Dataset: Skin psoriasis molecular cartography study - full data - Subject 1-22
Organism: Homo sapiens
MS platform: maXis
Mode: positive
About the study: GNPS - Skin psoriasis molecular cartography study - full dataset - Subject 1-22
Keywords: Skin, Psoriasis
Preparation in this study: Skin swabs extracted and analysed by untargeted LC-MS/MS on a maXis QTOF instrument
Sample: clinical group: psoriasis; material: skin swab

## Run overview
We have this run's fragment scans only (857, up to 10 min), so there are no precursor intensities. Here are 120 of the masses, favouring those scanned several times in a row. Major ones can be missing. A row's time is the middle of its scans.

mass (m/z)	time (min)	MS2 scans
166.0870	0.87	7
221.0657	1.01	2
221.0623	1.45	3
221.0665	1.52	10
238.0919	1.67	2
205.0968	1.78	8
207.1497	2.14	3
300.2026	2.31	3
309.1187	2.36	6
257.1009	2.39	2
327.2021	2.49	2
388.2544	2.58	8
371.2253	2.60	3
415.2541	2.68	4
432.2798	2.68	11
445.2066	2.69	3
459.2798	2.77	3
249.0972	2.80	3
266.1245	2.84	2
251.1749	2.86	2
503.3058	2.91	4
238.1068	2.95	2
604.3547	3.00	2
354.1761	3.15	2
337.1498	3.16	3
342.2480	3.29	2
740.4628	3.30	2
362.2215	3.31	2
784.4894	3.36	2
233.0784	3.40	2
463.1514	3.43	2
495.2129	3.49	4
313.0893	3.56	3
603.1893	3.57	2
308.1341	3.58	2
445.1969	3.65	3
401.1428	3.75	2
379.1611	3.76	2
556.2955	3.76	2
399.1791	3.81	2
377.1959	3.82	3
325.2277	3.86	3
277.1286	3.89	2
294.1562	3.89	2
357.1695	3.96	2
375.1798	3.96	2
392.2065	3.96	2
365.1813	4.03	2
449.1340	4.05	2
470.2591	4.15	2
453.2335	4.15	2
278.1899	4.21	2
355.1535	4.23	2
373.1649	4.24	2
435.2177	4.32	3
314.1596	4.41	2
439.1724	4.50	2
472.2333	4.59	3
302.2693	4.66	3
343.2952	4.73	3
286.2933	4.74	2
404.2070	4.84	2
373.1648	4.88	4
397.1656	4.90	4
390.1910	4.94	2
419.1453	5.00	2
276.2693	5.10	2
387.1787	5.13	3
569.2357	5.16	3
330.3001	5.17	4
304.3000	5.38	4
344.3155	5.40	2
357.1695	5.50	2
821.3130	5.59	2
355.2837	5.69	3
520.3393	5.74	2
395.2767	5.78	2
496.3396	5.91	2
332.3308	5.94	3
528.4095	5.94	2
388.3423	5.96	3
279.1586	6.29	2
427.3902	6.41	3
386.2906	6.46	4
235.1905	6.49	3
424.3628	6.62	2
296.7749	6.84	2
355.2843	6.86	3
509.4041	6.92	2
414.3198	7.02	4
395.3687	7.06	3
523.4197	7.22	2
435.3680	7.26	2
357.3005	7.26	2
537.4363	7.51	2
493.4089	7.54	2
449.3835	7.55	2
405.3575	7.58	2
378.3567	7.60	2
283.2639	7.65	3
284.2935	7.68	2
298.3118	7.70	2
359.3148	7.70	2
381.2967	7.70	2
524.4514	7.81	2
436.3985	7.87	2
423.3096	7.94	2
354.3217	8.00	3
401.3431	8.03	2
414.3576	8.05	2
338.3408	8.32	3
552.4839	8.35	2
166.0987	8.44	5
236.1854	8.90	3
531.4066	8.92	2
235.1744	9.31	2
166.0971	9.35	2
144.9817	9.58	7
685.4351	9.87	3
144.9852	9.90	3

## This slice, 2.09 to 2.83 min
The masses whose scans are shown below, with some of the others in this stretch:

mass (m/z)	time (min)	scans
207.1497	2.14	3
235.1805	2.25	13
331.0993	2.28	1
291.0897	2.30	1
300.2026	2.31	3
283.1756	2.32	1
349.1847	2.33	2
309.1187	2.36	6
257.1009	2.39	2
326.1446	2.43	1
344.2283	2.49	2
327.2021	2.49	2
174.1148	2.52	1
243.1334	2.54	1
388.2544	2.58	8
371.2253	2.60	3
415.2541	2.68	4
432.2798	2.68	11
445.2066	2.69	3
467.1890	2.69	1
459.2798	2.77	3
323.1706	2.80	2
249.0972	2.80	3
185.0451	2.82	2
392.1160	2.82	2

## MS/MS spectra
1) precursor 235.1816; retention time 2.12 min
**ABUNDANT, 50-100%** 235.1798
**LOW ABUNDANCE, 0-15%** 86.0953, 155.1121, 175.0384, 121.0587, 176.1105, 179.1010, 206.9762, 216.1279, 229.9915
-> Best ion formula, uncertain: C14H23N2O+.

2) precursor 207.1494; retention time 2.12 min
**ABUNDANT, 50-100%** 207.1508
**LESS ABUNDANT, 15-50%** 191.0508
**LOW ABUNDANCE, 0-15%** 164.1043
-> Best ion formula, uncertain: C12H19N2O+. A better scan would help confirm this.

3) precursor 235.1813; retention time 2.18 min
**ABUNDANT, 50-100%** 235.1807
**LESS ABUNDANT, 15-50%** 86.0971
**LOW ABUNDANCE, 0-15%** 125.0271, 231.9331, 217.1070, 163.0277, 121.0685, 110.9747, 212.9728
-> Best ion formula, uncertain: C14H23N2O+.

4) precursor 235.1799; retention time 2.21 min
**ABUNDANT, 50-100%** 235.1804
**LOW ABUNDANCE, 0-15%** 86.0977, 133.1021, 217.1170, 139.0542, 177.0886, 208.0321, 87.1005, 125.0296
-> C14H23N2O+; most likely C14H22N2O as [M+H]+. No structure assigned. Estimated probability 0.71.
Peak assignments: 235.1804 C14H23N2O+ precursor; 133.1021 C10H13+ (loss of C4H10N2O); 86.0977 C5H12N+ (loss of C9H11NO)

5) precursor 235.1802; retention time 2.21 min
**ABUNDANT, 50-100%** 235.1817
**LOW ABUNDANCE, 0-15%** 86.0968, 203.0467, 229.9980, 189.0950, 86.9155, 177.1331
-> C14H23N2O+; most likely C14H22N2O as [M+H]+. No structure assigned. Estimated probability 0.86. Class: Benzene and substituted derivatives.
Peak assignments: 235.1817 C14H23N2O+ precursor; 86.0968 C5H12N+ (loss of C9H11NO)

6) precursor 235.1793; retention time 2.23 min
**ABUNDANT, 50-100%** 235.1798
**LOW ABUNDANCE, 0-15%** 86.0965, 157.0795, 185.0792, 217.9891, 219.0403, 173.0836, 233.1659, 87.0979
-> C14H23N2O+; most likely C14H22N2O as [M+H]+. No structure assigned. A better scan would help confirm this. Estimated probability 0.92.
Peak assignments: 235.1798 C14H23N2O+ precursor; 86.0965 C5H12N+ (loss of C9H11NO)

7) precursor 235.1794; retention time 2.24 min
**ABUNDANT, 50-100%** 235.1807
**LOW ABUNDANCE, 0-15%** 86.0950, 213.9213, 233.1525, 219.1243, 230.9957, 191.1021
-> The ion is C14H23N2O+. A better scan would help confirm this.

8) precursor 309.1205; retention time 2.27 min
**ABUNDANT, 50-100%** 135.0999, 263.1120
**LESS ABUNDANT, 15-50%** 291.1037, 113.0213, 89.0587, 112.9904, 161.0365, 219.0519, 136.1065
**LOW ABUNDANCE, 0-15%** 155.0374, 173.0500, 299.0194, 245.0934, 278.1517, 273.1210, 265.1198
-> Best ion formula, uncertain: C12H21O9+. A better scan would help confirm this. Much of the strong signal is not assigned to this ion.

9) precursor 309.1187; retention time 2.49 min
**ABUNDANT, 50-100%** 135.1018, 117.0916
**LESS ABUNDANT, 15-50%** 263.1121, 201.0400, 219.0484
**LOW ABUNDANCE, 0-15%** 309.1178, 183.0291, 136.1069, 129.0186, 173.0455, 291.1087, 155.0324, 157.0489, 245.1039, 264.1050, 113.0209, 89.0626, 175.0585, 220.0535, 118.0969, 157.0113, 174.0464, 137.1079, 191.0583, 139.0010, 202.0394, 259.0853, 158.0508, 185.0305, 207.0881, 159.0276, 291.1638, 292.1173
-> C12H21O9+; most likely C12H20O9 as [M+H]+. No structure assigned. Estimated probability 0.98. Class: Carboxylic acids and derivatives.
Peak assignments: 309.1178 C12H21O9+ precursor; 291.1087 C12H19O8+ (loss of H2O); 263.1121 C11H19O7+ (loss of CH2O2); 219.0484 C8H11O7+ (loss of C4H10O2); 173.0455 C7H9O5+ (loss of C5H12O4); 135.1018 C6H15O3+ (loss of C6H6O6); 129.0186 C5H5O4+ (loss of C7H16O5); 117.0916 C6H13O2+ (loss of C6H8O7)
Chance of each structure for C12H20O9 [M+H]+: 20% CCOCCOCCOC(=O)CC(O)(CC(=O)O)C(=O)O (in silico); 4% CCOCCOCCOC(CC(=O)O)(CC(=O)O)C(=O)O; 76% not listed

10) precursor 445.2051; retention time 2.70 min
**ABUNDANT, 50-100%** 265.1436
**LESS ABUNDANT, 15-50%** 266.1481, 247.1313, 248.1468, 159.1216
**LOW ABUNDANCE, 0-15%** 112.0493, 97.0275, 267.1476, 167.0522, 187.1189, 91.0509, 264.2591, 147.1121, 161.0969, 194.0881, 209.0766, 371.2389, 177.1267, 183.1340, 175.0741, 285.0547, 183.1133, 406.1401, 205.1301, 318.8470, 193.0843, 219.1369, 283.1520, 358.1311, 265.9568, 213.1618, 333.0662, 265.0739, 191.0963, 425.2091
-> The ion is C21H33O10+. A better scan would help confirm this. Much of the strong signal is not assigned to this ion.

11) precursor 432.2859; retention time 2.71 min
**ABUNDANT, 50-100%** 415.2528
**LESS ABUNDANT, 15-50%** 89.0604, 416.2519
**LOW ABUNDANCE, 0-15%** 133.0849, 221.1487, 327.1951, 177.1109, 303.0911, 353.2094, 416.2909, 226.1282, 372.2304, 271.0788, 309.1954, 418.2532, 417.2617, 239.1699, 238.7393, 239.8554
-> Best ion formula, uncertain: C24H38N3O4+. A better scan would help confirm this. Much of the strong signal is not assigned to this ion.

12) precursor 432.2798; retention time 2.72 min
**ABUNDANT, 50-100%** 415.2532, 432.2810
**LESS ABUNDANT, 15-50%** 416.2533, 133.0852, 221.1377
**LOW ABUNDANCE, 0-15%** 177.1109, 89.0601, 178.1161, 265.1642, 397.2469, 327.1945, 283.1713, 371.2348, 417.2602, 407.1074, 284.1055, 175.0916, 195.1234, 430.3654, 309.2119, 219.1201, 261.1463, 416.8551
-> [M+NH4]+ of C18H38O10, probably Nonaethylene glycol, OCCOCCOCCOCCOCCOCCOCCOCCOCCO. Estimated probability 0.86. Class: Organooxygen compounds.
Peak assignments: 432.2810 C18H42NO10+ precursor; 415.2532 C18H39O10+ (loss of NH3); 221.1377 C10H21O5+ (*CCOCCOCCOCCOCCO); 177.1109 C8H17O4+ (*CCOCCOCCOCCO); 133.0852 C6H13O3+ (*CCOCCOCCO); 89.0601 C4H9O2+ (*CCOCCO)
Chance of each structure for C18H38O10 [M+NH4]+: 86% Nonaethylene glycol, OCCOCCOCCOCCOCCOCCOCCOCCOCCO; 14% not listed

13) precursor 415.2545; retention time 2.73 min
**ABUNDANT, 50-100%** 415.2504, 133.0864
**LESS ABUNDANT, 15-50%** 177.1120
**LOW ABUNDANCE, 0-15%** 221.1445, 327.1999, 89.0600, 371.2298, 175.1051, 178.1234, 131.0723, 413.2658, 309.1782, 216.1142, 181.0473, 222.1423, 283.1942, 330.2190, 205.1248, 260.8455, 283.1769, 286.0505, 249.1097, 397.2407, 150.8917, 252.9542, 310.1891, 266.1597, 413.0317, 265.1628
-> Appears at about the same time as scan 12, and together they fit one molecule, C18H38O10, as [M+NH4]+ there and [M+H]+ here. [M+H]+ of C18H38O10, probably Nonaethylene glycol, OCCOCCOCCOCCOCCOCCOCCOCCOCCO. A better scan would help confirm this. Estimated probability 0.74.
Peak assignments: 415.2504 C18H39O10+ precursor; 397.2407 C18H37O9+ (loss of H2O); 371.2298 C16H35O9+ (loss of C2H4O); 327.1999 C14H31O8+ (*OCCOCCOCCOCCOCCOCCOCCO); 283.1769 C12H27O7+ (*OCCOCCOCCOCCOCCOCCO); 177.1120 C8H17O4+ (*CCOCCOCCOCCO); 133.0864 C6H13O3+ (*CCOCCOCCO); 89.0600 C4H9O2+ (*CCOCCO)
Chance of each structure for C18H38O10 [M+H]+: 74% Nonaethylene glycol, OCCOCCOCCOCCOCCOCCOCCOCCOCCO; 7% OCCOCCOCCOCC(COCCO)COCCOCCOCCO; 3% COCOCOCCCOCOCCCOCOCCCOCCOCCO; 16% not listed

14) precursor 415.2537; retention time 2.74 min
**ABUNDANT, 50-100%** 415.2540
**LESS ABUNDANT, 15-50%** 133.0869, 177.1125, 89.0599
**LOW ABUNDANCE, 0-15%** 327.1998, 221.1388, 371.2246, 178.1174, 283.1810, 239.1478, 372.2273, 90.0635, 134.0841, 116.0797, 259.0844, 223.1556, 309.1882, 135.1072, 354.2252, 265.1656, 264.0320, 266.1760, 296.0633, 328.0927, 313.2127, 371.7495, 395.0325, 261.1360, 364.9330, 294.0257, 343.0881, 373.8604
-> Comes out with scan 12, and together they fit one molecule, C18H38O10, as [M+NH4]+ there and [M+H]+ here. So this ion is probably C18H39O10+.
Peak assignments: 415.2540 C18H39O10+ precursor; 327.1998 C14H31O8+ (loss of C4H8O2); 265.1656 C12H25O6+ (loss of C6H14O4); 239.1478 C10H23O6+ (loss of C8H16O4); 223.1556 C10H23O5+ (loss of C8H16O5); 221.1388 C10H21O5+ (loss of C8H18O5); 177.1125 C8H17O4+; 133.0869 C6H13O3+; 89.0599 C4H9O2+

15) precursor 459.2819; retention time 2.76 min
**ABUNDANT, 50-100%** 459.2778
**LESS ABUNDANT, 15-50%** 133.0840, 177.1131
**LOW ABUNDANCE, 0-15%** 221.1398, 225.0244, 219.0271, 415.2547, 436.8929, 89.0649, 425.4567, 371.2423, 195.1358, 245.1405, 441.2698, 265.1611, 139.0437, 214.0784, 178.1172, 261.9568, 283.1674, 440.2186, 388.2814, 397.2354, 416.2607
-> Best ion formula, uncertain: C20H43O11+.

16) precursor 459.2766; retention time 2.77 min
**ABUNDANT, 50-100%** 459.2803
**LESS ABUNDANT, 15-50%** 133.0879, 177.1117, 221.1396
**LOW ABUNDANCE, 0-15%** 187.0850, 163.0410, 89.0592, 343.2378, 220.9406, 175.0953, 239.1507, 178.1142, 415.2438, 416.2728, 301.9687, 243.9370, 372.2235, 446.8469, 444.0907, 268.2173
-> Best ion formula, uncertain: C20H43O11+.

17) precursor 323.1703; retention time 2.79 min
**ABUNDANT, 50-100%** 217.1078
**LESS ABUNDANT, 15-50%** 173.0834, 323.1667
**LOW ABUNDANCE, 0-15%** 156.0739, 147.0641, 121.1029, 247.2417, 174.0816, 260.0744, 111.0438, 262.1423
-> C14H27O8+; most likely C14H26O8 as [M+H]+. No structure assigned. Estimated probability 0.70.
Peak assignments: 323.1667 C14H27O8+ precursor; 217.1078 C10H17O5+ (loss of C4H10O3); 147.0641 C6H11O4+ (loss of C8H16O4); 111.0438 C6H7O2+
Chance of each structure for C14H26O8 [M+H]+: 44% bis[2-(2-hydroxyethoxy)ethyl] hexanedioate, O=C(CCCCC(=O)OCCOCCO)OCCOCCO; 56% not listed

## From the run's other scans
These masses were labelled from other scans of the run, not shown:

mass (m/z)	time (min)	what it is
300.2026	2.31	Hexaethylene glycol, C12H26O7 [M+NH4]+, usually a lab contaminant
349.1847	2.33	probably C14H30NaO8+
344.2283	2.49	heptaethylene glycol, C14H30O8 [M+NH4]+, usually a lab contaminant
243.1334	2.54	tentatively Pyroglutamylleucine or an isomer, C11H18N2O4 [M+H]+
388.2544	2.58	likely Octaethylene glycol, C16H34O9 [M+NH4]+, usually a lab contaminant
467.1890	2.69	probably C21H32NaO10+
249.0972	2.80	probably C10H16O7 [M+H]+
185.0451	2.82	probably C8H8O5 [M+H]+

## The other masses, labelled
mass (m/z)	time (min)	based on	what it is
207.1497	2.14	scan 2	tentatively C12H19N2O+
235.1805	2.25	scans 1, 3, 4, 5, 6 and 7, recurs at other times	probably C14H22N2O [M+H]+ (perhaps background, or a peak's tail)
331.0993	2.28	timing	probably [M+Na]+ of the molecule that gives 309.1187 (C12H20O9)
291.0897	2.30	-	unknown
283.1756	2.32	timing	probably [M+H]+ of the molecule that gives 300.2026 (Hexaethylene glycol), usually a lab contaminant
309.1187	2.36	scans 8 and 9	probably C12H20O9 [M+H]+
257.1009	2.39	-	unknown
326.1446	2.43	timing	probably [M+NH4]+ of the molecule that gives 309.1187 (C12H20O9)
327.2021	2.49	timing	probably [M+H]+ of the molecule that gives 344.2283 (heptaethylene glycol), usually a lab contaminant
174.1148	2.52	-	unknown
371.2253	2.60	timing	probably [M+H]+ of the molecule that gives 388.2544 (likely Octaethylene glycol), usually a lab contaminant
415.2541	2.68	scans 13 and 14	likely Nonaethylene glycol, C18H38O10 [M+H]+, usually a lab contaminant
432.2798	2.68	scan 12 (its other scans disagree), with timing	probably [M+NH4]+ of the molecule that gives 415.2541 (likely Nonaethylene glycol), usually a lab contaminant
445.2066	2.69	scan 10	probably C21H33O10+ (the spectrum may be mixed)
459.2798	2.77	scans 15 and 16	tentatively C20H43O11+, in a PEG-type series, so probably a contaminant
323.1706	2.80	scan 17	probably C14H26O8 [M+H]+
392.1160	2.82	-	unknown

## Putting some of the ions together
- At 2.31 min, 2 masses probably come from one molecule, Hexaethylene glycol (C12H26O7), usually a lab contaminant: 300.2026 [M+NH4]+ and 283.1756 [M+H]+.
- At 2.36 min, 3 masses probably come from one molecule, C12H20O9: 309.1187 [M+H]+, 331.0993 [M+Na]+ and 326.1446 [M+NH4]+.
- At 2.49 min, 2 masses probably come from one molecule, heptaethylene glycol (C14H30O8), usually a lab contaminant: 344.2283 [M+NH4]+ and 327.2021 [M+H]+.
- At 2.58 min, 2 masses probably come from one molecule, likely Octaethylene glycol (C16H34O9), usually a lab contaminant: 388.2544 [M+NH4]+ and 371.2253 [M+H]+.
- At 2.68 min, 2 masses probably come from one molecule, likely Nonaethylene glycol (C18H38O10), usually a lab contaminant: 415.2541 [M+H]+ and 432.2798 [M+NH4]+.